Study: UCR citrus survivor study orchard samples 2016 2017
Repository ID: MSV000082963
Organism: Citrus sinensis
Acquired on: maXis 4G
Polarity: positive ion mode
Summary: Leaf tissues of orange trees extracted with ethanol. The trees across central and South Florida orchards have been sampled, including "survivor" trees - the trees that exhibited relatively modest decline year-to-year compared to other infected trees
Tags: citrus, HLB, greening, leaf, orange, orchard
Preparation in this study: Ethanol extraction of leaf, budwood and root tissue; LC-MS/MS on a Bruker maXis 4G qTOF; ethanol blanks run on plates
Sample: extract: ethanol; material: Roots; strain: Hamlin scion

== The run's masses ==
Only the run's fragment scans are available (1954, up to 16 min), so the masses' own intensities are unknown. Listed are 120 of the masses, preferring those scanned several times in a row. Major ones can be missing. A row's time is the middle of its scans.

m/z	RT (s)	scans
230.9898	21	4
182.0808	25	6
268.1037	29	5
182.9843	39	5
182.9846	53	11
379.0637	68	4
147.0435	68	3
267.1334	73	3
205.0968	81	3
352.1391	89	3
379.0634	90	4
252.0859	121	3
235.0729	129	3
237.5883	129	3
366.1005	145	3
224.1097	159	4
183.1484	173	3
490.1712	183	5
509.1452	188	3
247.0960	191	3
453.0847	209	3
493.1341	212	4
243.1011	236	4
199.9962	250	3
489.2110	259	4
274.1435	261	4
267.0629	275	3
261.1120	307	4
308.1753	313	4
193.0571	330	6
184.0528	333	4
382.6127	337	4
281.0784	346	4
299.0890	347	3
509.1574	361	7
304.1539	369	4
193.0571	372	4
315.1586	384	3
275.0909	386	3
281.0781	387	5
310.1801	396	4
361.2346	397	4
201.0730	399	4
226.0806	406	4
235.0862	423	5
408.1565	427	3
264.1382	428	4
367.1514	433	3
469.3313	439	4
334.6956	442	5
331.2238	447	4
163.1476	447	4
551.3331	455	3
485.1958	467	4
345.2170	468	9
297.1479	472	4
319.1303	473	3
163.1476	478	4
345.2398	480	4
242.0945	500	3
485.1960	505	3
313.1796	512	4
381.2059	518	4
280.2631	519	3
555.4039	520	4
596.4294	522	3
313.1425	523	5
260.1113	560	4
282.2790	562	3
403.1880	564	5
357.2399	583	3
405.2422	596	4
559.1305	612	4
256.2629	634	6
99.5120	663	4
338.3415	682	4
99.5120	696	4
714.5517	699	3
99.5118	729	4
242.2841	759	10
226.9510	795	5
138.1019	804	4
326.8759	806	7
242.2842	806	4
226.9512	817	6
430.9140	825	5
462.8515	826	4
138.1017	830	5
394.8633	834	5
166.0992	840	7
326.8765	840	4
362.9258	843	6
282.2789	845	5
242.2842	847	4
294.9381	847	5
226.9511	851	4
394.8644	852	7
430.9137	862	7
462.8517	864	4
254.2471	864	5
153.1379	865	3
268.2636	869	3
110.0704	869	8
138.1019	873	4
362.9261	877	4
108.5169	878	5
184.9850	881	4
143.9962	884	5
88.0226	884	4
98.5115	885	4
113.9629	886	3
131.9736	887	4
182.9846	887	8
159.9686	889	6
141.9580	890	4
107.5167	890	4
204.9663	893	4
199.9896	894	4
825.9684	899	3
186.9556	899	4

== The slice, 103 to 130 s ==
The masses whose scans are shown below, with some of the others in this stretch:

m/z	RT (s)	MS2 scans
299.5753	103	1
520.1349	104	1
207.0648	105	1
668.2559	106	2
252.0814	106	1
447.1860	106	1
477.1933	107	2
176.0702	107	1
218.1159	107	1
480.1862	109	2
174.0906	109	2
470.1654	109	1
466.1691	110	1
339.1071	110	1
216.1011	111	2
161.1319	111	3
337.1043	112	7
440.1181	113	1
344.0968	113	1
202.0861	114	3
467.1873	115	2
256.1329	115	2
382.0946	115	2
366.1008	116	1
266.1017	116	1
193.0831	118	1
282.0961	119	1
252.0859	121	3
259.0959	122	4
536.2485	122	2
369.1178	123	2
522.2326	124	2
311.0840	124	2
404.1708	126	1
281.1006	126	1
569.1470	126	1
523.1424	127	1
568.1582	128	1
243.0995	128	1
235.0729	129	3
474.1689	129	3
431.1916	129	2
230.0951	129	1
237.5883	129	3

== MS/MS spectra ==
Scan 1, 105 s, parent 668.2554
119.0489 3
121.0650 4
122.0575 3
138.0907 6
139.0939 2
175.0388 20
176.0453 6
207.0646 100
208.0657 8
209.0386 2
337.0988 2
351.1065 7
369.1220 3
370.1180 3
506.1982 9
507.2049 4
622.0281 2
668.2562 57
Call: Ion formula C31H42NO15+; adduct and structure open. (p = 1.00).
Annotated peaks: 138.0907 = C8H12NO+ | 175.0388 = C10H7O3+ | 207.0646 = C11H11O4+ | 351.1065 = C17H19O8+ | 668.2562 = C31H42NO15+ (precursor)

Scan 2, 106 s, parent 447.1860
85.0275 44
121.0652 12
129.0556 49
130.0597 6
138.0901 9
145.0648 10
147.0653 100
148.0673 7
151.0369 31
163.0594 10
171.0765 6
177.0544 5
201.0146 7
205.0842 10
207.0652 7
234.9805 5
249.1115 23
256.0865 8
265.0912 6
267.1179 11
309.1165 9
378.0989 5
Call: C20H31O11+; most likely C20H30O11 as [M+H]+. No structure assigned. (p = 0.94).
Annotated peaks: 85.0275 = C4H5O2+ | 121.0652 = C8H9O+ | 129.0556 = C6H9O3+ | 145.0648 = C10H9O+ | 147.0653 = C6H11O4+ | 163.0594 = C6H11O5+ | 177.0544 = C10H9O3+ | 205.0842 = C12H13O3+ | 207.0652 = C11H11O4+ | 249.1115 = C14H17O4+ | 265.0912 = C10H17O8+ | 309.1165 = C12H21O9+

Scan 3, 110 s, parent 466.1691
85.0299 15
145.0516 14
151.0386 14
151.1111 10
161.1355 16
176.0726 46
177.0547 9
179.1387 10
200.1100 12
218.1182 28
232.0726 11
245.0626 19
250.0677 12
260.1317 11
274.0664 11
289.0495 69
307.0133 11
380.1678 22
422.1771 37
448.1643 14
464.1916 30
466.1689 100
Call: Mass differences fit CO2 to 422.1771, C3H2O3 to 380.1678. Candidate ion formulas, none certain: C26H28NO5S+ 0.09.

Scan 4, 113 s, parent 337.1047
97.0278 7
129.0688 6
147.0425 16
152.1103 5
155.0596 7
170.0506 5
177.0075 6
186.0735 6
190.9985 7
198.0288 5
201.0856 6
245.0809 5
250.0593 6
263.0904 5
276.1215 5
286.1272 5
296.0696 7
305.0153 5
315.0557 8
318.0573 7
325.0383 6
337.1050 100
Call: Tentative composition C18H18NaO5+. A better scan would help confirm this.

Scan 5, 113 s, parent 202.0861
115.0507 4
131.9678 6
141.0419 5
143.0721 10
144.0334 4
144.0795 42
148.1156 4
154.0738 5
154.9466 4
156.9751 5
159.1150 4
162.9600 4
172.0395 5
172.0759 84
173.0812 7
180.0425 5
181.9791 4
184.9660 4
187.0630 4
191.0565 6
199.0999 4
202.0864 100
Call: C12H12NO2+; most likely C12H11NO2 as [M+H]+. No structure assigned. A better scan would help confirm this. (p = 0.76).
Annotated peaks: 144.0795 = C10H10N+ (C2H2O2 lost) | 172.0395 = C10H6NO2+ (C2H6 lost) | 172.0759 = C11H10NO+ (CH2O lost) | 202.0864 = C12H12NO2+ (precursor)

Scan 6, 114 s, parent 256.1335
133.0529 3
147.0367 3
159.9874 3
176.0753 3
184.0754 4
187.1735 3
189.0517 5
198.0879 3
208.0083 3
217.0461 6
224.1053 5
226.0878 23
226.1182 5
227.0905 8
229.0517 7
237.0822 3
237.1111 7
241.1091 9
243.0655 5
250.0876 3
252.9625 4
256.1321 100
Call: Ion formula C16H18NO2+; adduct and structure open.

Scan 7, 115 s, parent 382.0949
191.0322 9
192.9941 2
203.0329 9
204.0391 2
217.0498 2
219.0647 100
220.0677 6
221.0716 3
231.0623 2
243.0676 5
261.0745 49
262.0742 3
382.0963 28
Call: Tentative composition C17H20NO7S+. (p = 0.78).
Annotated peaks: 191.0322 = C10H7O4+ | 203.0329 = C11H7O4+ | 219.0647 = C12H11O4+ | 243.0676 = C11H15O4S+ | 261.0745 = C14H13O5+ | 382.0963 = C17H20NO7S+ (precursor)

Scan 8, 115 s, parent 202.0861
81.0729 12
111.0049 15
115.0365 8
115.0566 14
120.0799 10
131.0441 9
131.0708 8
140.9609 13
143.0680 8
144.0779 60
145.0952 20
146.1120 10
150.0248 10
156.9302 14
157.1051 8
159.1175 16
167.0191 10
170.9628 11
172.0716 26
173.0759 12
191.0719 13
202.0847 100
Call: Ion formula C12H12NO2+; adduct and structure open. A better scan would help confirm this. Some main peaks are unassigned, so the spectrum may be mixed.

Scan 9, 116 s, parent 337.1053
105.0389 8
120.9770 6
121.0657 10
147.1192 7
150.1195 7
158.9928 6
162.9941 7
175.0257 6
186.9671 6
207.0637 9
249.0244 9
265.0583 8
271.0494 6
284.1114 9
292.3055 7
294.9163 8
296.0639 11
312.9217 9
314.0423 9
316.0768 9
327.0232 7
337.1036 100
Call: Tentative composition C18H18NaO5+. A better scan would help confirm this.

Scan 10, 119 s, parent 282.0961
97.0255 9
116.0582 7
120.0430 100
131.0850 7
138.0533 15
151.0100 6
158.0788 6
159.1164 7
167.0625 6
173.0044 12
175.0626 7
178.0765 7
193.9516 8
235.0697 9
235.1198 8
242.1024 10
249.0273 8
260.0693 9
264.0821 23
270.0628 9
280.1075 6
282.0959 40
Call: Ion formula C13H16NO6+; adduct and structure open. A better scan would help confirm this. (p = 0.95).
Chance of each structure for C13H17NO7 [M+H-H2O]+: Nc1ccc(C(=O)OCC2OC(O)C(O)C(O)C2O)cc1 (in silico): 0.10 | anthraniloyl-O-glucose, Nc1ccccc1C(=O)OC1OC(CO)C(O)C(O)C1O: 0.04 | Nc1ccccc1C(=O)OCC1OC(O)C(O)C(O)C1O (in silico): 0.03 | Nc1ccc(C(=O)OCC(O)C(O)C(O)C(O)C=O)cc1 (in silico): 0.03 | something else: 0.80
Annotated peaks: 120.0430 = C7H6NO+ | 131.0850 = C10H11+ | 138.0533 = C7H8NO2+ | 282.0959 = C13H16NO6+ (precursor)

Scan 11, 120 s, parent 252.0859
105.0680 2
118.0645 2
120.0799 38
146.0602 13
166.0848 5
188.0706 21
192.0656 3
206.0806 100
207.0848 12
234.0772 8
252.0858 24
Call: Likely n-carboxyacetyl-d-phenylalanine, O=C(O)CC(=O)NC(Cc1ccccc1)C(=O)O (C12H13NO5, [M+H]+). (p = 0.74). Class: Carboxylic acids and derivatives.
Chance of each structure for C12H13NO5 [M+H]+: n-carboxyacetyl-d-phenylalanine, O=C(O)CC(=O)NC(Cc1ccccc1)C(=O)O: 0.74 | something else: 0.26
Annotated peaks: 120.0799 = C8H10N+ phenylalanine immonium | 146.0602 = C9H8NO+ | 166.0848 = C9H12NO2+ (C3H2O3 lost) | 188.0706 = C11H10NO2+ (CH2O2 + H2O lost) | 206.0806 = C11H12NO3+ (CH2O2 lost) | 234.0772 = C12H12NO4+ (H2O lost) | 252.0858 = C12H14NO5+ (precursor)

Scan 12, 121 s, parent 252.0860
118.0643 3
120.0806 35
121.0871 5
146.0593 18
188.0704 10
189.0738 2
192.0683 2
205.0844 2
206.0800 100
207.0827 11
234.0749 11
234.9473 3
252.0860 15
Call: Likely n-carboxyacetyl-d-phenylalanine, O=C(O)CC(=O)NC(Cc1ccccc1)C(=O)O (C12H13NO5, [M+H]+). (p = 0.72). Class: Carboxylic acids and derivatives.
Chance of each structure for C12H13NO5 [M+H]+: n-carboxyacetyl-d-phenylalanine, O=C(O)CC(=O)NC(Cc1ccccc1)C(=O)O: 0.72 | something else: 0.28
Annotated peaks: 120.0806 = C8H10N+ phenylalanine immonium | 146.0593 = C9H8NO+ | 188.0704 = C11H10NO2+ (CH2O2 + H2O lost) | 206.0800 = C11H12NO3+ (CH2O2 lost) | 234.0749 = C12H12NO4+ (H2O lost) | 252.0860 = C12H14NO5+ (precursor)

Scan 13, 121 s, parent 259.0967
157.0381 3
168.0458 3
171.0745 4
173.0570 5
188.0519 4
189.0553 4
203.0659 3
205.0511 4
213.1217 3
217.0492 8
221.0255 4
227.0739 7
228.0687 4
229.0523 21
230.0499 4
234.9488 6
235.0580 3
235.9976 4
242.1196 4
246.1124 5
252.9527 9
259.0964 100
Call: Tentative composition C15H15O4+.

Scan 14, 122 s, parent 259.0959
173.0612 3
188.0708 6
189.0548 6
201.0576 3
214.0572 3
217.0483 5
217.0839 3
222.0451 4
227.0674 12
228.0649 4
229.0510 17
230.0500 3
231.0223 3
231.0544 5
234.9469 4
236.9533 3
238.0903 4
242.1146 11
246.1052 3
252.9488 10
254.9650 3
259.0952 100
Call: Tentative composition C15H15O4+.

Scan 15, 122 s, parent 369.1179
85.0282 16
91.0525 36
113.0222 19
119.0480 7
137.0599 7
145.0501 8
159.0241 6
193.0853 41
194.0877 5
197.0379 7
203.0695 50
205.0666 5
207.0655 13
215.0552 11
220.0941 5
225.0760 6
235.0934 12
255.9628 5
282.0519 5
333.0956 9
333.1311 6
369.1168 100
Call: Tentative composition C17H21O9+. (p = 0.81).
Annotated peaks: 85.0282 = C4H5O2+ | 113.0222 = C5H5O3+ | 119.0480 = C8H7O+ | 137.0599 = C8H9O2+ | 145.0501 = C6H9O4+ | 193.0853 = C11H13O3+ | 203.0695 = C12H11O3+ | 207.0655 = C11H11O4+ | 215.0552 = C9H11O6+ | 225.0760 = C11H13O5+ | 333.0956 = C17H17O7+ (2 H2O lost) | 369.1168 = C17H21O9+ (precursor)

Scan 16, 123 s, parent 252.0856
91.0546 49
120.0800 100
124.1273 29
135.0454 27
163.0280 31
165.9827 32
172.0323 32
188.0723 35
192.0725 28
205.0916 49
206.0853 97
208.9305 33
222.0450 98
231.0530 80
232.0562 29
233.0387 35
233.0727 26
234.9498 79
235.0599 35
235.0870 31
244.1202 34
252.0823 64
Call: Ion formula C12H14NO5+; adduct and structure open. A better scan would help confirm this. Some main peaks are unassigned, so the spectrum may be mixed.

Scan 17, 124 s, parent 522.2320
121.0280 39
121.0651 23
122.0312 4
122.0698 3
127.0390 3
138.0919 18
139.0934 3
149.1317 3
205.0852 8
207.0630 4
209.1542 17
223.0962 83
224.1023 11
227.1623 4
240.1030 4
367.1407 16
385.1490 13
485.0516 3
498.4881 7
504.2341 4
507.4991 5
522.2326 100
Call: Tentative composition C24H37NNaO10+. Another ion of the same compound would help confirm this. (p = 0.65).
Annotated peaks: 121.0280 = C7H5O2+ | 121.0651 = C8H9O+ | 138.0919 = C8H12NO+ | 205.0852 = C12H13O3+ | 209.1542 = C13H21O2+ | 223.0962 = C12H15O4+ | 240.1030 = C15H14NO2+ | 522.2326 = C24H37NNaO10+ (precursor)

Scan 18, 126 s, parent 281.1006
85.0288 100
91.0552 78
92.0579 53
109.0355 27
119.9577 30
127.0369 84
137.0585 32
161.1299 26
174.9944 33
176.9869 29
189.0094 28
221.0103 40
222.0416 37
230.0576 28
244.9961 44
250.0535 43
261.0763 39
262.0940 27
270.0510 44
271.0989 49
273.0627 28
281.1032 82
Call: Fragments with one fitting formula: 91.0552 C7H7+, 85.0288 C4H5O2+. Commonly read as 91.0552 (benzyl or tropylium), though other structures fit.

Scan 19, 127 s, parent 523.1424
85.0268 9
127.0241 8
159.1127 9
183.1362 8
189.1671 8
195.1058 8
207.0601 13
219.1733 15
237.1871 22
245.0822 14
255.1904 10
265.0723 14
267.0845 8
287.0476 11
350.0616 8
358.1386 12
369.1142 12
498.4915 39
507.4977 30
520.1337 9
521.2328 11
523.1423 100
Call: Tentative composition C22H28NaO13+. A better scan would help confirm this.

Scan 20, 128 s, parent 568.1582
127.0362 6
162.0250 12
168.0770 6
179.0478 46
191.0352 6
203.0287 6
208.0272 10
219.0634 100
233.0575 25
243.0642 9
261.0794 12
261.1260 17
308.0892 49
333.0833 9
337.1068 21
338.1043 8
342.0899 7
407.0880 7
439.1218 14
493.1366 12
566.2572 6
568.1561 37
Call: C24H30N3O11S+; most likely C24H29N3O11S as [M+H]+. No structure assigned. (p = 0.80). Class: Carboxylic acids and derivatives.
Chance of each structure for C24H29N3O11S [M+H]+: COc1cc2oc(=O)ccc2cc1C(SCC(NC(=O)CCC(N)C(=O)O)C(=O)NCC(=O)O)C(O)C(C)=O: 0.10 | CC1(C)Oc2cc(O)c3ccc(=O)oc3c2C(SCC(NC(=O)CCC(N)C(=O)O)C(=O)NCC(=O)O)C1O (in silico): 0.09 | CC1(C)Oc2c(O)cc3ccc(=O)oc3c2C(SCC(NC(=O)CCC(N)C(=O)O)C(=O)NCC(=O)O)C1O (in silico): 0.03 | something else: 0.78
Annotated peaks: 168.0770 = C7H10N3O2+ | 208.0272 = C6H10NO5S+ | 439.1218 = C20H23O11+ | 568.1561 = C24H30N3O11S+ (precursor)

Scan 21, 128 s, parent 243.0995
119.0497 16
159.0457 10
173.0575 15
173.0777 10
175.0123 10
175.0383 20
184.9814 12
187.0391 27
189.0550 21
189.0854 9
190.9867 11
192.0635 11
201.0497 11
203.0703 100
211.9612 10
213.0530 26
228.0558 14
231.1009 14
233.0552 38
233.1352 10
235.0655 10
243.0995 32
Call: Ion formula C15H15O3+; adduct and structure open. A better scan would help confirm this. (p = 0.95).
Chance of each structure: Auraptenol, C=C(C)C(O)Cc1c(OC)ccc2ccc(=O)oc12 as [M+H-H2O]+: 0.16 | Meranzin, COc1ccc2ccc(=O)oc2c1CC(O)C(C)(C)O as [M+H-2H2O]+: 0.05 | Micromarin F, COc1ccc2ccc(=O)oc2c1CC=C(C)CO as [M+H-H2O]+: 0.04 | something else: 0.75
Annotated peaks: 119.0497 = C8H7O+ | 175.0383 = C10H7O3+ (C5H8 lost) | 187.0391 = C11H7O3+ (C4H8 lost) | 189.0550 = C11H9O3+ (C4H6 lost) | 203.0703 = C12H11O3+ (C3H4 lost) | 213.0530 = C13H9O3+ (C2H6 lost) | 243.0995 = C15H15O3+ (precursor)

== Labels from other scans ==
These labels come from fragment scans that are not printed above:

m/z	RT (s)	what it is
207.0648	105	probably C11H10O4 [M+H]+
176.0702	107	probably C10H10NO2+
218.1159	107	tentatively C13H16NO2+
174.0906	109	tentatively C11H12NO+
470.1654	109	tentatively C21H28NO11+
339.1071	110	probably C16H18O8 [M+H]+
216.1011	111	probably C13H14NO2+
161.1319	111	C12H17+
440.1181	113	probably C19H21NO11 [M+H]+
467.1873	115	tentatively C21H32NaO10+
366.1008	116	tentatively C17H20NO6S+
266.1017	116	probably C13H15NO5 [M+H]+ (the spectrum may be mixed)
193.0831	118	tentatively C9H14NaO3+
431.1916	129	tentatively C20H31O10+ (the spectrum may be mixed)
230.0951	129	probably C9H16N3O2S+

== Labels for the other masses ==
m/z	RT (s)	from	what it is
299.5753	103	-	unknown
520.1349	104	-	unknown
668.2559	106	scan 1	C31H42NO15+
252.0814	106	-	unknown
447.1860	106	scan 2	probably C20H30O11 [M+H]+
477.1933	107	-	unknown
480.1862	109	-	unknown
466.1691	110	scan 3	unknown
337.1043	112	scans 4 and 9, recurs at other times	tentatively C18H18NaO5+ (perhaps background, or a peak's tail)
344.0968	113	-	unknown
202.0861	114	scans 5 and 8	probably C12H11NO2 [M+H]+
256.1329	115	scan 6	probably C16H18NO2+
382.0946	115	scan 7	tentatively C17H20NO7S+
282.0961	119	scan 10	probably C13H16NO6+
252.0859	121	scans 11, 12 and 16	likely n-carboxyacetyl-d-phenylalanine, C12H13NO5 [M+H]+
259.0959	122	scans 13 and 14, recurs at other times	tentatively C15H15O4+ (perhaps background, or a peak's tail)
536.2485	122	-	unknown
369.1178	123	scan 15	tentatively C17H21O9+
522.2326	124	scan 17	tentatively C24H37NNaO10+
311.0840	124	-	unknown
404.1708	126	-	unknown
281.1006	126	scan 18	unknown
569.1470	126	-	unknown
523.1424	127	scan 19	tentatively C22H28NaO13+
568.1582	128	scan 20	probably C24H29N3O11S [M+H]+
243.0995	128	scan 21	probably C15H15O3+
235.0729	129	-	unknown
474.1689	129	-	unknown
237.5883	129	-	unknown